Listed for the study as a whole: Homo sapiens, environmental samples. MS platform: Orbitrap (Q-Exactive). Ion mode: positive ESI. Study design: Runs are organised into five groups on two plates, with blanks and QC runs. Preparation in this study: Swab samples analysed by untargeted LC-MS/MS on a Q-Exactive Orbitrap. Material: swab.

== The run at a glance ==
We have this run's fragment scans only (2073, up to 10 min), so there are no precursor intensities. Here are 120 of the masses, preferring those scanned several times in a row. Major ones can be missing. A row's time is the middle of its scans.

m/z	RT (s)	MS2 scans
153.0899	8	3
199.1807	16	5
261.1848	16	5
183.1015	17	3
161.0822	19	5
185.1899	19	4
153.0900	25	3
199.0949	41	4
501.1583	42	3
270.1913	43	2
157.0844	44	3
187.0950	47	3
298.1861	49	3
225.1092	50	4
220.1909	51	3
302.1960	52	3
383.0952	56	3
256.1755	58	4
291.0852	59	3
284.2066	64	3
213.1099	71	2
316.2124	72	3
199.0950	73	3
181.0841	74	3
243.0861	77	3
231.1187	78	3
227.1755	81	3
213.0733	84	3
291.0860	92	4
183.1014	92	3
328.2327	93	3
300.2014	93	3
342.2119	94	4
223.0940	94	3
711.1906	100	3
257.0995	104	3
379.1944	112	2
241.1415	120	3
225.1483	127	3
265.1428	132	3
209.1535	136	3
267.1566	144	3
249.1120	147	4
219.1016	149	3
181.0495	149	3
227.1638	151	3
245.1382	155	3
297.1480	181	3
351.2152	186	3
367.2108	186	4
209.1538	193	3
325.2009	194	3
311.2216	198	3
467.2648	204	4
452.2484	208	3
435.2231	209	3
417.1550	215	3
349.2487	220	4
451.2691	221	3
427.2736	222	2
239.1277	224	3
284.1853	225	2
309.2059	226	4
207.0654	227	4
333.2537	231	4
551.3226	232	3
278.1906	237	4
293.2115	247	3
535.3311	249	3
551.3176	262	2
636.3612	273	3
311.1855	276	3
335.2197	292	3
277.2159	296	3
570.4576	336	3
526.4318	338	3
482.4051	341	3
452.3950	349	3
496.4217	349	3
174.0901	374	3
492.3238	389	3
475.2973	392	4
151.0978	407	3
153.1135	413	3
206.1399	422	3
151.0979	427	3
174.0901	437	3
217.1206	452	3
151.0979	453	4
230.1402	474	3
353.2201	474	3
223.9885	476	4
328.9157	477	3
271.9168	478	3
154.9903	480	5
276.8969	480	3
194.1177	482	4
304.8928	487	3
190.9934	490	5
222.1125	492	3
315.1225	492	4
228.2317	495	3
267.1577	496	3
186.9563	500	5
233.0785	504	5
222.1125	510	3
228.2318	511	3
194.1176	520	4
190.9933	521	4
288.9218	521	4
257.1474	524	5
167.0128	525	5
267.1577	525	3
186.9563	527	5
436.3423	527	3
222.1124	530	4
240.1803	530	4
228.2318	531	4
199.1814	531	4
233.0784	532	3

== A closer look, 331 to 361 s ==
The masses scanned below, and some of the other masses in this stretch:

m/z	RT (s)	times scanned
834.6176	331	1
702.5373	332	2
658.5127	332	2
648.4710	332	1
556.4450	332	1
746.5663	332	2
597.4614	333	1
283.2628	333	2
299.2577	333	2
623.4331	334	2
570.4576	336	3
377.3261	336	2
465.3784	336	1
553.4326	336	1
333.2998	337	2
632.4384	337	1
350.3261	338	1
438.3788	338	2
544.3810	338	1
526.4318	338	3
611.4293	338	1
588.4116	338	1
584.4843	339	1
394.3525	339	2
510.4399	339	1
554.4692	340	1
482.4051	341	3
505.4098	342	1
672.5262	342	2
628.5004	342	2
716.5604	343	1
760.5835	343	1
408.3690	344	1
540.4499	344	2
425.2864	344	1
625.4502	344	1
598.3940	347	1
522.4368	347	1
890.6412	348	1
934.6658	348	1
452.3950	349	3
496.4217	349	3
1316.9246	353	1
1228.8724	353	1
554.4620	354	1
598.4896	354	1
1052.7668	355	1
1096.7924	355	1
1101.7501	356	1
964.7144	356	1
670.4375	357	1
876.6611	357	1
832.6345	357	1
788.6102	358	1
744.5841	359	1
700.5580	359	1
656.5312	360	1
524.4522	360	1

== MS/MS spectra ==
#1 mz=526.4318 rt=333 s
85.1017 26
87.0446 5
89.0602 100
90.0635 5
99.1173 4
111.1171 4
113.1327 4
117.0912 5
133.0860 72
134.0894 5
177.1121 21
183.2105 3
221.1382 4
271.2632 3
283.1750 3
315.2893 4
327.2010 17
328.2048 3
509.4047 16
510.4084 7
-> Likely formula C27H56O8 ([M+NH4]+, ion C27H60NO8+). Class: Organooxygen compounds.
Assigned peaks: 509.4047 = C27H57O8+ (loss of NH3) | 327.2010 = C14H31O8+ | 117.0912 = C6H13O2+ | 99.1173 = C7H15+ | 87.0446 = C4H7O2+ | 85.1017 = C6H13+
Structure candidates for C27H56O8 [M+NH4]+, most likely first: 19% CCCCCCCCCCCCCOCCOCCOCCOCCOCCOCCOCCO | 10% CCCCCCCCCCCC(C)OCCOCCOCCOCCOCCOCCOCCO (in silico) | 71% none of these

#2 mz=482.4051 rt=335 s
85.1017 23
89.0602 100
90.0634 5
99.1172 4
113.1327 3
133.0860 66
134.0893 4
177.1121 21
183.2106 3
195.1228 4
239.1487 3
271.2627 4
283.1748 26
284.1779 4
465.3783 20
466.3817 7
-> Likely formula C25H52O7 ([M+NH4]+, ion C25H56NO7+). Class: Organooxygen compounds.
Assigned peaks: 465.3783 = C25H53O7+ (loss of NH3) | 283.1748 = C12H27O7+ | 85.1017 = C6H13+

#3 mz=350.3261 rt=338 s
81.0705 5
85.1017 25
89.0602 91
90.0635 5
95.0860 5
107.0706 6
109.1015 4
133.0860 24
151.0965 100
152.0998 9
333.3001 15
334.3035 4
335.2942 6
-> [M+NH4]+ of C19H40O4; a weak lead is 2-[2-(2-tridecoxyethoxy)ethoxy]ethanol, CCCCCCCCCCCCCOCCOCCOCCO or something close to it. Class: Organooxygen compounds.
Assigned peaks: 333.3001 = C19H41O4+ (loss of NH3) | 151.0965 = C6H15O4+ | 109.1015 = C8H13+ | 107.0706 = C4H11O3+ | 95.0860 = C7H11+ | 85.1017 = C6H13+ | 81.0705 = C6H9+

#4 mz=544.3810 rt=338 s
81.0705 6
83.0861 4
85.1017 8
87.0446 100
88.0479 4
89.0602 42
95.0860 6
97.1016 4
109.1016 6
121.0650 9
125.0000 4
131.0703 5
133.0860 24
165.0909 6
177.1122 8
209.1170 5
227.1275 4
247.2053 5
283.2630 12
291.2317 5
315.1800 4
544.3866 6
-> Likely formula C29H50O8 ([M+NH4]+, ion C29H54NO8+). Class: Phenol ethers.
Assigned peaks: 544.3866 = C29H54NO8+ precursor | 291.2317 = C19H31O2+ | 283.2630 = C18H35O2+ | 247.2053 = C17H27O+ | 227.1275 = C12H19O4+ | 209.1170 = C12H17O3+ | 165.0909 = C10H13O2+ | 131.0703 = C6H11O3+ | 121.0650 = C8H9O+ | 109.1016 = C8H13+ | 97.1016 = C7H13+ | 95.0860 = C7H11+ | 87.0446 = C4H7O2+ | 85.1017 = C6H13+ | 83.0861 = C6H11+ | 81.0705 = C6H9+
Structure candidates for C29H50O8 [M+NH4]+, most likely first: 52% CCCCCCCCCc1ccc(OCCOCCOCCOCCOCCOCCOC(C)=O)cc1 | 6% CCCCCCCCCc1ccc(OCCOCCOCCOCCOCCOCCCC(=O)O)cc1 | 4% CCCCCCCCCc1ccc(OCCOCCOCCOCCOCCOCCOCC=O)cc1 | 3% CCCCCCCCCc1ccc(OCCOCCOCCOCCOCCOCCC(=O)OC)cc1 | 35% none of these

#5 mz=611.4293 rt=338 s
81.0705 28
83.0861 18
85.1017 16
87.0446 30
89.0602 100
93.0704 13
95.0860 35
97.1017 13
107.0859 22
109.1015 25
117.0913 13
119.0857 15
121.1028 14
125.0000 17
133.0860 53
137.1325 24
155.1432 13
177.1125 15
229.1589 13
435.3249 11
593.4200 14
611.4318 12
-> Tentative composition C38H59O6+. This scan alone may not settle the call.
Assigned peaks: 611.4318 = C38H59O6+ precursor | 593.4200 = C38H57O5+ (loss of H2O) | 435.3249 = C30H43O2+ | 229.1589 = C16H21O+ | 155.1432 = C10H19O+ | 137.1325 = C10H17+ | 119.0857 = C9H11+ | 117.0913 = C6H13O2+ | 109.1015 = C8H13+ | 107.0859 = C8H11+ | 97.1017 = C7H13+ | 95.0860 = C7H11+ | 93.0704 = C7H9+ | 87.0446 = C4H7O2+ | 85.1017 = C6H13+ | 83.0861 = C6H11+ | 81.0705 = C6H9+

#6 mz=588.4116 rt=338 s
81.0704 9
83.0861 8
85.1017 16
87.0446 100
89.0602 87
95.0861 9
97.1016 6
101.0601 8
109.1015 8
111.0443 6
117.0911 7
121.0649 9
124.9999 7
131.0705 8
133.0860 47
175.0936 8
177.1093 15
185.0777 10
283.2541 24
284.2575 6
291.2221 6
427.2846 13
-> Tentatively CCCCCCCCCc1ccc(OCCOCCOCCOCCOCCOCCOCCOC(C)=O)cc1 (C31H54O9, [M+NH4]+). This scan alone may not settle the call.
Assigned peaks: 131.0705 = C6H11O3+ | 121.0649 = C8H9O+ | 117.0911 = C6H13O2+ | 111.0443 = C6H7O2+ | 109.1015 = C8H13+ | 101.0601 = C5H9O2+ | 97.1016 = C7H13+ | 95.0861 = C7H11+ | 87.0446 = C4H7O2+ | 85.1017 = C6H13+ | 83.0861 = C6H11+ | 81.0704 = C6H9+
Structure candidates for C31H54O9 [M+NH4]+, most likely first: 56% CCCCCCCCCc1ccc(OCCOCCOCCOCCOCCOCCOCCOC(C)=O)cc1 | 3% CCCCCCCCCc1ccc(OCCOCCOCCOCCOCCOCCOCCOCC=O)cc1 | 3% CCCCCCCCCc1ccc(OCCOCCOCCOCCOCCOCCOCCCC(=O)O)cc1 | 38% none of these

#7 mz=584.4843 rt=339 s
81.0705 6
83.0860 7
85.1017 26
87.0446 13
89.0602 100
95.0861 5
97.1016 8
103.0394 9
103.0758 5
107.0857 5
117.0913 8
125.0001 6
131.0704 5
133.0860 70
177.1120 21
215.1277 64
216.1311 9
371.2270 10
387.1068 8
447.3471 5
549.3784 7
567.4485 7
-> By mass alone: 117.0913 C6H13O2+, 103.0758 C5H11O2+, 103.0394 C4H7O3+, 97.1016 C7H13+, 95.0861 C7H11+, 89.0602 C4H9O2+, 87.0446 C4H7O2+, 85.1017 C6H13+, 83.0860 C6H11+, 81.0705 C6H9+.

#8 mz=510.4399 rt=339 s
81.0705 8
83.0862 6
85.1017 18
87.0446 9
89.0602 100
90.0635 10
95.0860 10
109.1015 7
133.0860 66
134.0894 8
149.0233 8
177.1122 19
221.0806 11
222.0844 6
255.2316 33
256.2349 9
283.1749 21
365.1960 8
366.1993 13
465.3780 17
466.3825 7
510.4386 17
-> By mass alone: 109.1015 C8H13+, 95.0860 C7H11+, 89.0602 C4H9O2+, 87.0446 C4H7O2+, 85.1017 C6H13+, 83.0862 C6H11+, 81.0705 C6H9+.

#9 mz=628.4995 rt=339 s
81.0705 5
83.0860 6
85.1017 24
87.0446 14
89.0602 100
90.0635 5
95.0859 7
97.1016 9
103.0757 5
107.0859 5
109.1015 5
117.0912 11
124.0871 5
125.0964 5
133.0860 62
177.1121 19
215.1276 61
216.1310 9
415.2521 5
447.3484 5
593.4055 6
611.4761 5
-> Likely formula C32H66O10 ([M+NH4]+, ion C32H70NO10+). Class: Organooxygen compounds. This scan alone may not settle the call.
Assigned peaks: 611.4761 = C32H67O10+ (loss of NH3) | 415.2521 = C18H39O10+ | 215.1276 = C11H19O4+ | 177.1121 = C8H17O4+ | 125.0964 = C8H13O+ | 117.0912 = C6H13O2+ | 109.1015 = C8H13+ | 107.0859 = C8H11+ | 103.0757 = C5H11O2+ | 97.1016 = C7H13+ | 95.0859 = C7H11+ | 89.0602 = C4H9O2+ | 87.0446 = C4H7O2+ | 85.1017 = C6H13+ | 83.0860 = C6H11+ | 81.0705 = C6H9+
Structure candidates for C32H66O10 [M+NH4]+, most likely first: 15% CCCCCCCCCCOCC(C)OCC(C)OCC(C)OCC(C)OCCOCCOCCOCCOCCO (in silico) | 85% none of these

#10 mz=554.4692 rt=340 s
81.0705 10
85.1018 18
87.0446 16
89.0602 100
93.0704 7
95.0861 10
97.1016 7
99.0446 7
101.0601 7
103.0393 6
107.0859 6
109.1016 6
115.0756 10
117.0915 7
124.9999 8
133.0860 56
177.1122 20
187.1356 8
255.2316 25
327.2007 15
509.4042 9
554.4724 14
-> By mass alone: 117.0915 C6H13O2+, 115.0756 C6H11O2+, 109.1016 C8H13+, 107.0859 C8H11+, 103.0393 C4H7O3+, 101.0601 C5H9O2+, 99.0446 C5H7O2+, 97.1016 C7H13+, 95.0861 C7H11+, 93.0704 C7H9+, 89.0602 C4H9O2+, 87.0446 C4H7O2+, 85.1018 C6H13+, 81.0705 C6H9+.

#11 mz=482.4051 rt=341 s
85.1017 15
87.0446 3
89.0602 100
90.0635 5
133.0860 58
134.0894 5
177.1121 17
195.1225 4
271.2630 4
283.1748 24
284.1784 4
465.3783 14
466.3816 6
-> Likely formula C25H52O7 ([M+NH4]+, ion C25H56NO7+). Class: Organooxygen compounds.
Assigned peaks: 465.3783 = C25H53O7+ (loss of NH3) | 283.1748 = C12H27O7+ | 85.1017 = C6H13+
Structure candidates for C25H52O7 [M+NH4]+, most likely first: 27% CCCCCCCCCCCCCOCCOCCOCCOCCOCCOCCO | 8% CCCCCCCCCCCC(C)OCCOCCOCCOCCOCCOCCO (in silico) | 65% none of these

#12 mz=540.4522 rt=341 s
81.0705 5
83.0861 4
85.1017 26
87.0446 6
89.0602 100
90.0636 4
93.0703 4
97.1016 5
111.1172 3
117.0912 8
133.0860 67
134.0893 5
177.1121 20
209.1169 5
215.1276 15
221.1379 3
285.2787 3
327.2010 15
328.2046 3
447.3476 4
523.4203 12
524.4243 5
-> By mass alone: 117.0912 C6H13O2+, 89.0602 C4H9O2+, 87.0446 C4H7O2+, 85.1017 C6H13+.

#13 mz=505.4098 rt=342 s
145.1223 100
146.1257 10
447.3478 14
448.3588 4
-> Tentative composition C28H57O7+.
Assigned peaks: 145.1223 = C8H17O2+

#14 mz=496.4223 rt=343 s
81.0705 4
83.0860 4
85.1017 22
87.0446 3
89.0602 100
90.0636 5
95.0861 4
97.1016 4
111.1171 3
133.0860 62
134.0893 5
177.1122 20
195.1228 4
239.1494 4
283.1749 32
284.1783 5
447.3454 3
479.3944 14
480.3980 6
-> [M+NH4]+ of C26H54O7; a weak lead is 3,6,9,12,15,18-Hexaoxadotriacontan-1-ol, CCCCCCCCCCCCCCOCCOCCOCCOCCOCCOCCO or something close to it.
Assigned peaks: 479.3944 = C26H55O7+ (loss of NH3) | 283.1749 = C12H27O7+ | 239.1494 = C10H23O6+ | 97.1016 = C7H13+ | 85.1017 = C6H13+

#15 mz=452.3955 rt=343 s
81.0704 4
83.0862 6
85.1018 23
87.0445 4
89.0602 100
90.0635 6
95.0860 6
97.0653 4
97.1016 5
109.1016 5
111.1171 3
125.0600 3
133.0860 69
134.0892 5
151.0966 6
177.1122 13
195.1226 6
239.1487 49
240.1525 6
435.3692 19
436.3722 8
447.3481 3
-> [M+NH4]+ of C24H50O6; probably CCCCCCCCCCCCCCOCCOCCOCCOCCOCCO or a near isomer. Class: Organooxygen compounds.
Assigned peaks: 435.3692 = C24H51O6+ (loss of NH3) | 239.1487 = C10H23O6+ | 195.1226 = C8H19O5+ | 151.0966 = C6H15O4+ | 109.1016 = C8H13+ | 97.1016 = C7H13+ | 97.0653 = C6H9O+ | 95.0860 = C7H11+ | 85.1018 = C6H13+ | 83.0862 = C6H11+

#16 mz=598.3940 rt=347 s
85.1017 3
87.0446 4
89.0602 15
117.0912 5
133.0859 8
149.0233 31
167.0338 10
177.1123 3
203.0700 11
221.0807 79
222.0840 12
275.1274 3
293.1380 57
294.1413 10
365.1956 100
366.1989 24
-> Tentative composition C30H57NNaO9+. This ion alone may not settle the call.
Assigned peaks: 365.1956 = C18H30NaO6+ | 293.1380 = C16H21O5+ | 221.0807 = C12H13O4+ | 203.0700 = C12H11O3+ | 167.0338 = C8H7O4+ | 149.0233 = C8H5O3+ | 117.0912 = C6H13O2+ | 89.0602 = C4H9O2+

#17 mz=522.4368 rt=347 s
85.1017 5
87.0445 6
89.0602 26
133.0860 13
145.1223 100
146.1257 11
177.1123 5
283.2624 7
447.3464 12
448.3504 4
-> Likely formula C28H56O7 ([M+NH4]+, ion C28H60NO7+).
Assigned peaks: 283.2624 = C18H35O2+ | 145.1223 = C8H17O2+ | 87.0445 = C4H7O2+ | 85.1017 = C6H13+

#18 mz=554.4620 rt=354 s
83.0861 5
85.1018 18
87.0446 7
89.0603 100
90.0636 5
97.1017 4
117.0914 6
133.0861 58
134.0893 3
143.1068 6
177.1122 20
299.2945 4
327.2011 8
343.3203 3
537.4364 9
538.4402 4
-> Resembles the [M+NH4]+ spectrum of Polidocanol (CCCCCCCCCCCCOCCOCCOCCOCCOCCOCCOCCOCCOCCO, m/z 600.4681); the precursor differs by -CH2O2. Likely C29H60O8, observed as [M+NH4]+. The formula is firmer than the structure.
Assigned peaks: 537.4364 = C29H61O8+ (loss of NH3) | 327.2011 = C14H31O8+ | 117.0914 = C6H13O2+ | 97.1017 = C7H13+ | 87.0446 = C4H7O2+ | 85.1018 = C6H13+ | 83.0861 = C6H11+

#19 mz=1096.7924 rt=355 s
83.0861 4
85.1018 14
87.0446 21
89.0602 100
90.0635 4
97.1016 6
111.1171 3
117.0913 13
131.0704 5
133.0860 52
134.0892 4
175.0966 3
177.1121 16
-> [M+NH4]+ of C54H110O20; a weak lead is CCCCCCCCCCCCCCCCOCCOCCOCCOCCOCCOCCOCCOCCOCCOCCOCCOCCOCCOCCOCCOCCOCCOCCOCCO or something close to it.
Assigned peaks: 177.1121 = C8H17O4+ | 131.0704 = C6H11O3+ | 117.0913 = C6H13O2+ | 97.1016 = C7H13+ | 89.0602 = C4H9O2+ | 87.0446 = C4H7O2+ | 85.1018 = C6H13+ | 83.0861 = C6H11+
Structure candidates for C54H110O20 [M+NH4]+, most likely first: 36% CCCCCCCCCCCCCCCCOCCOCCOCCOCCOCCOCCOCCOCCOCCOCCOCCOCCOCCOCCOCCOCCOCCOCCOCCO | 64% none of these

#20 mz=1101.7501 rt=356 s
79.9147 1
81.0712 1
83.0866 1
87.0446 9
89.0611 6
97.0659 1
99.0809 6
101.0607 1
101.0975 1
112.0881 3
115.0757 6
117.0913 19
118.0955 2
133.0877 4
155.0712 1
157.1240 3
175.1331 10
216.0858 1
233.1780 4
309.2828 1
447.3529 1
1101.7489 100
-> Elutes with scan 19, and together they fit one molecule, C54H110O20, as [M+NH4]+ there and [M+Na]+ here. [M+Na]+ of C54H110O20; a weak lead is CCCCCCCCCCCCCCCCOCCOCCOCCOCCOCCOCCOCCOCCOCCOCCOCCOCCOCCOCCOCCOCCOCCOCCOCCO or something close to it. This ion alone may not settle the call.
Assigned peaks: 1101.7489 = C54H110NaO20+ precursor | 175.1331 = C9H19O3+ | 155.0712 = C8H11O3+ | 117.0913 = C6H13O2+ | 115.0757 = C6H11O2+ | 101.0607 = C5H9O2+ | 99.0809 = C6H11O+ | 87.0446 = C4H7O2+ | 83.0866 = C6H11+

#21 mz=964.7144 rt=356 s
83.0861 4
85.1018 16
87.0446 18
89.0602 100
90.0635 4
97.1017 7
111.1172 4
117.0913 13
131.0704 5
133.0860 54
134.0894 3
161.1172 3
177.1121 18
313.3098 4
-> Likely formula C48H98O17 ([M+NH4]+, ion C48H102NO17+).
Assigned peaks: 177.1121 = C8H17O4+ | 131.0704 = C6H11O3+ | 117.0913 = C6H13O2+ | 97.1017 = C7H13+ | 89.0602 = C4H9O2+ | 87.0446 = C4H7O2+ | 85.1018 = C6H13+ | 83.0861 = C6H11+

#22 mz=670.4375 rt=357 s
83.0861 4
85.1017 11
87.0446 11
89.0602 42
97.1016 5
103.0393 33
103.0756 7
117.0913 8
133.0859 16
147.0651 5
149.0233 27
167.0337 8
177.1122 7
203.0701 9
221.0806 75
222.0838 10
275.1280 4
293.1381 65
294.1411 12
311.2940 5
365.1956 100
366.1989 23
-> By mass alone: 117.0913 C6H13O2+, 103.0756 C5H11O2+, 103.0393 C4H7O3+, 97.1016 C7H13+, 89.0602 C4H9O2+, 87.0446 C4H7O2+, 85.1017 C6H13+.

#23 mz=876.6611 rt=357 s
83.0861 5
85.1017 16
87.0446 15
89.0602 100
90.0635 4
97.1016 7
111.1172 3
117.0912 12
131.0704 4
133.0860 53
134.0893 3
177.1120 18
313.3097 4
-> Likely formula C44H90O15 ([M+NH4]+, ion C44H94NO15+). Class: Organooxygen compounds.
Assigned peaks: 177.1120 = C8H17O4+ | 131.0704 = C6H11O3+ | 117.0912 = C6H13O2+ | 97.1016 = C7H13+ | 89.0602 = C4H9O2+ | 87.0446 = C4H7O2+ | 85.1017 = C6H13+ | 83.0861 = C6H11+
Structure candidates for C44H90O15 [M+NH4]+, most likely first: 43% CCCCCCCCCCCCCCCCOCCOCCOCCOCCOCCOCCOCCOCCOCCOCCOCCOCCOCCOCCO | 57% none of these

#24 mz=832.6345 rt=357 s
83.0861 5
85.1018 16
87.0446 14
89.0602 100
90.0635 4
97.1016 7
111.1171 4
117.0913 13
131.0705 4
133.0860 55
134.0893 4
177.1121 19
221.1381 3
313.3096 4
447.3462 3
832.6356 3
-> Likely formula C42H86O14 ([M+NH4]+, ion C42H90NO14+). Class: Organooxygen compounds.
Assigned peaks: 832.6356 = C42H90NO14+ precursor | 313.3096 = C20H41O2+ | 177.1121 = C8H17O4+ | 117.0913 = C6H13O2+ | 97.1016 = C7H13+ | 89.0602 = C4H9O2+ | 87.0446 = C4H7O2+ | 85.1018 = C6H13+ | 83.0861 = C6H11+

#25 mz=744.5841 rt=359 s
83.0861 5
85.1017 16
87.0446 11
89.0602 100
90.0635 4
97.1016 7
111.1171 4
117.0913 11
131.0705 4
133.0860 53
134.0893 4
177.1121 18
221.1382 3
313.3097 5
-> Likely formula C38H78O12 ([M+NH4]+, ion C38H82NO12+).
Assigned peaks: 313.3097 = C20H41O2+ | 177.1121 = C8H17O4+ | 117.0913 = C6H13O2+ | 97.1016 = C7H13+ | 89.0602 = C4H9O2+ | 87.0446 = C4H7O2+ | 85.1017 = C6H13+ | 83.0861 = C6H11+
Structure candidates for C38H78O12 [M+NH4]+, most likely first: 44% CCCCCCCCCCCCCCCCOCCOCCOCCOCCOCCOCCOCCOCCOCCOCCOCCO | 56% none of these

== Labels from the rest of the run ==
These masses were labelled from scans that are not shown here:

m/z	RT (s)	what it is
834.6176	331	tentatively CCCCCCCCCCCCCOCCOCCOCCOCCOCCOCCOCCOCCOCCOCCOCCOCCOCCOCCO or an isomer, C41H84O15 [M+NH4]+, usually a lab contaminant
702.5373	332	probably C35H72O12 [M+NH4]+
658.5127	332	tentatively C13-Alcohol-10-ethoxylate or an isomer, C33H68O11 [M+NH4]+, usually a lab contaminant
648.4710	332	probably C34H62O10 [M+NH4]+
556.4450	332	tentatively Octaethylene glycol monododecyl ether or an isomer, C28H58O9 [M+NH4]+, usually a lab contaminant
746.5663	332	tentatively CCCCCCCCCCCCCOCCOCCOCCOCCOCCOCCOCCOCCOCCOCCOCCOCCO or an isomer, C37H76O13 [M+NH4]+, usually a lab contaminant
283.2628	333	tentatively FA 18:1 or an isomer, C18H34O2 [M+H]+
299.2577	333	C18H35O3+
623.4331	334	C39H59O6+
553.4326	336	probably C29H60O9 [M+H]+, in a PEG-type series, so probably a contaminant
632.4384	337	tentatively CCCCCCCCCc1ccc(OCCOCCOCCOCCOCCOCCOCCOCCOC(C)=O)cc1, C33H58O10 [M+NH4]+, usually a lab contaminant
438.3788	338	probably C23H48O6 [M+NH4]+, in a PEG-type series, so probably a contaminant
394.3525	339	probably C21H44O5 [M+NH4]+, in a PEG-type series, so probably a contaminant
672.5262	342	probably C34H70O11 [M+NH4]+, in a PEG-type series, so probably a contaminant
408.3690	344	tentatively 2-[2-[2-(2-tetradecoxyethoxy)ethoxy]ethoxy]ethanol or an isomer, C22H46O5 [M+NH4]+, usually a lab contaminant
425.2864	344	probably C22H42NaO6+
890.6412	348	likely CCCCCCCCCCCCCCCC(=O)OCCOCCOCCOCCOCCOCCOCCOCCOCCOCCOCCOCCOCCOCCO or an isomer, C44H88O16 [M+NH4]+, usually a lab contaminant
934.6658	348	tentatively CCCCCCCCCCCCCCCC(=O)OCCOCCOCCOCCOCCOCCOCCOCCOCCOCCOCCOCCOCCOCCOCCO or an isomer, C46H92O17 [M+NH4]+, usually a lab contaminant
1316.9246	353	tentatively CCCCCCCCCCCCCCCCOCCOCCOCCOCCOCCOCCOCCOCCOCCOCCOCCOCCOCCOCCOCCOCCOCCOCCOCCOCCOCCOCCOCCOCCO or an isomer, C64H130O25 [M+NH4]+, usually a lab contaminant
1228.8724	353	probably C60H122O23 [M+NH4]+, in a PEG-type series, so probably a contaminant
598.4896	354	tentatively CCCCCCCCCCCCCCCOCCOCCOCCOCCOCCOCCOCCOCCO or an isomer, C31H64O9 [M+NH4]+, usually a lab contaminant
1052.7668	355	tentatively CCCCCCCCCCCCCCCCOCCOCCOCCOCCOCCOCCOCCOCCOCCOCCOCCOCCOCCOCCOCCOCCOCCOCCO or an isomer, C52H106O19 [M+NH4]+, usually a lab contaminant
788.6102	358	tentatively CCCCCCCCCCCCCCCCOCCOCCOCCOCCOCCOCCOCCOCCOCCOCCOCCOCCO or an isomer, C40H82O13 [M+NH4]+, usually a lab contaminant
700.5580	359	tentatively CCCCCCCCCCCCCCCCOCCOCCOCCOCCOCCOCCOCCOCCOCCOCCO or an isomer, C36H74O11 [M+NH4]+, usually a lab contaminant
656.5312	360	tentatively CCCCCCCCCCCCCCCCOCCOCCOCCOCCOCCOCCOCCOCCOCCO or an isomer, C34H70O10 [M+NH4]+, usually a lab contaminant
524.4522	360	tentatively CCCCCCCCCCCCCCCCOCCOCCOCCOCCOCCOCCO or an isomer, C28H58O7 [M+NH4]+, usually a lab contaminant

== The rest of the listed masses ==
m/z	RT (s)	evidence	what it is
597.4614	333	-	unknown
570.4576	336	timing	probably [M+NH4]+ of the molecule that gives 553.4326 (C29H60O9), in a PEG-type series, so probably a contaminant
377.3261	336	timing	probably [M+H]+ of the molecule that gives 394.3525 (C21H44O5), in a PEG-type series, so probably a contaminant
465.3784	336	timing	probably [M+H]+ of the molecule that gives 482.4051 (C25H52O7), in a PEG-type series, so probably a contaminant
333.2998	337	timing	probably [M+H]+ of the molecule that gives 350.3261 (tentatively 2-[2-(2-tridecoxyethoxy)ethoxy]ethanol or an isomer), usually a lab contaminant
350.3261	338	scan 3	tentatively 2-[2-(2-tridecoxyethoxy)ethoxy]ethanol or an isomer, C19H40O4 [M+NH4]+, usually a lab contaminant
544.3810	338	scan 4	probably C29H50O8 [M+NH4]+
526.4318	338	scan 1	probably C27H56O8 [M+NH4]+, in a PEG-type series, so probably a contaminant
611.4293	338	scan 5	tentatively C38H59O6+
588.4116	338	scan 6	tentatively CCCCCCCCCc1ccc(OCCOCCOCCOCCOCCOCCOCCOC(C)=O)cc1, C31H54O9 [M+NH4]+, usually a lab contaminant
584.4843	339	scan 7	unknown
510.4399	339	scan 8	unknown
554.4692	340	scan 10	unknown
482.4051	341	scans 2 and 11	probably C25H52O7 [M+NH4]+, in a PEG-type series, so probably a contaminant
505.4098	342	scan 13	tentatively C28H57O7+
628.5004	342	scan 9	probably C32H66O10 [M+NH4]+, in a PEG-type series, so probably a contaminant
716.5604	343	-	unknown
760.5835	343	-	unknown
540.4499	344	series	likely an ethoxylated polymer, one of a series 44.026 Da apart in neutral mass
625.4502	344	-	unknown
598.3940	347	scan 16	tentatively C30H57NNaO9+
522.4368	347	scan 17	probably C28H56O7 [M+NH4]+
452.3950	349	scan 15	likely CCCCCCCCCCCCCCOCCOCCOCCOCCOCCO or an isomer, C24H50O6 [M+NH4]+, usually a lab contaminant
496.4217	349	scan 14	tentatively 3,6,9,12,15,18-Hexaoxadotriacontan-1-ol or an isomer, C26H54O7 [M+NH4]+, usually a lab contaminant
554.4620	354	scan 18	probably C29H60O8 [M+NH4]+
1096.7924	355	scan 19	tentatively CCCCCCCCCCCCCCCCOCCOCCOCCOCCOCCOCCOCCOCCOCCOCCOCCOCCOCCOCCOCCOCCOCCOCCOCCO or an isomer, C54H110O20 [M+NH4]+, usually a lab contaminant
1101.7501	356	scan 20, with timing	probably [M+Na]+ of the molecule that gives 1096.7924 (C54H110O20), usually a lab contaminant
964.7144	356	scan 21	probably C48H98O17 [M+NH4]+, in a PEG-type series, so probably a contaminant
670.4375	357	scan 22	unknown
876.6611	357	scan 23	probably C44H90O15 [M+NH4]+, in a PEG-type series, so probably a contaminant
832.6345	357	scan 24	probably C42H86O14 [M+NH4]+, in a PEG-type series, so probably a contaminant
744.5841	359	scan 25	probably C38H78O12 [M+NH4]+, in a PEG-type series, so probably a contaminant

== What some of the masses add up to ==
- At 336 s, 2 masses probably come from one molecule, C29H60O9, in a PEG-type series, so probably a contaminant: 553.4326 [M+H]+ and 570.4576 [M+NH4]+.
- At 338 s, 2 masses probably come from one molecule, tentatively 2-[2-(2-tridecoxyethoxy)ethoxy]ethanol or an isomer (C19H40O4), usually a lab contaminant: 350.3261 [M+NH4]+ and 333.2998 [M+H]+.
- At 339 s, 2 masses probably come from one molecule, C21H44O5, in a PEG-type series, so probably a contaminant: 394.3525 [M+NH4]+ and 377.3261 [M+H]+.
- At 341 s, 2 masses probably come from one molecule, C25H52O7, in a PEG-type series, so probably a contaminant: 482.4051 [M+NH4]+ and 465.3784 [M+H]+.
- At 355 s, 2 masses probably come from one molecule, tentatively CCCCCCCCCCCCCCCCOCCOCCOCCOCCOCCOCCOCCOCCOCCOCCOCCOCCOCCOCCOCCOCCOCCOCCOCCO or an isomer (C54H110O20), usually a lab contaminant: 1096.7924 [M+NH4]+ and 1101.7501 [M+Na]+.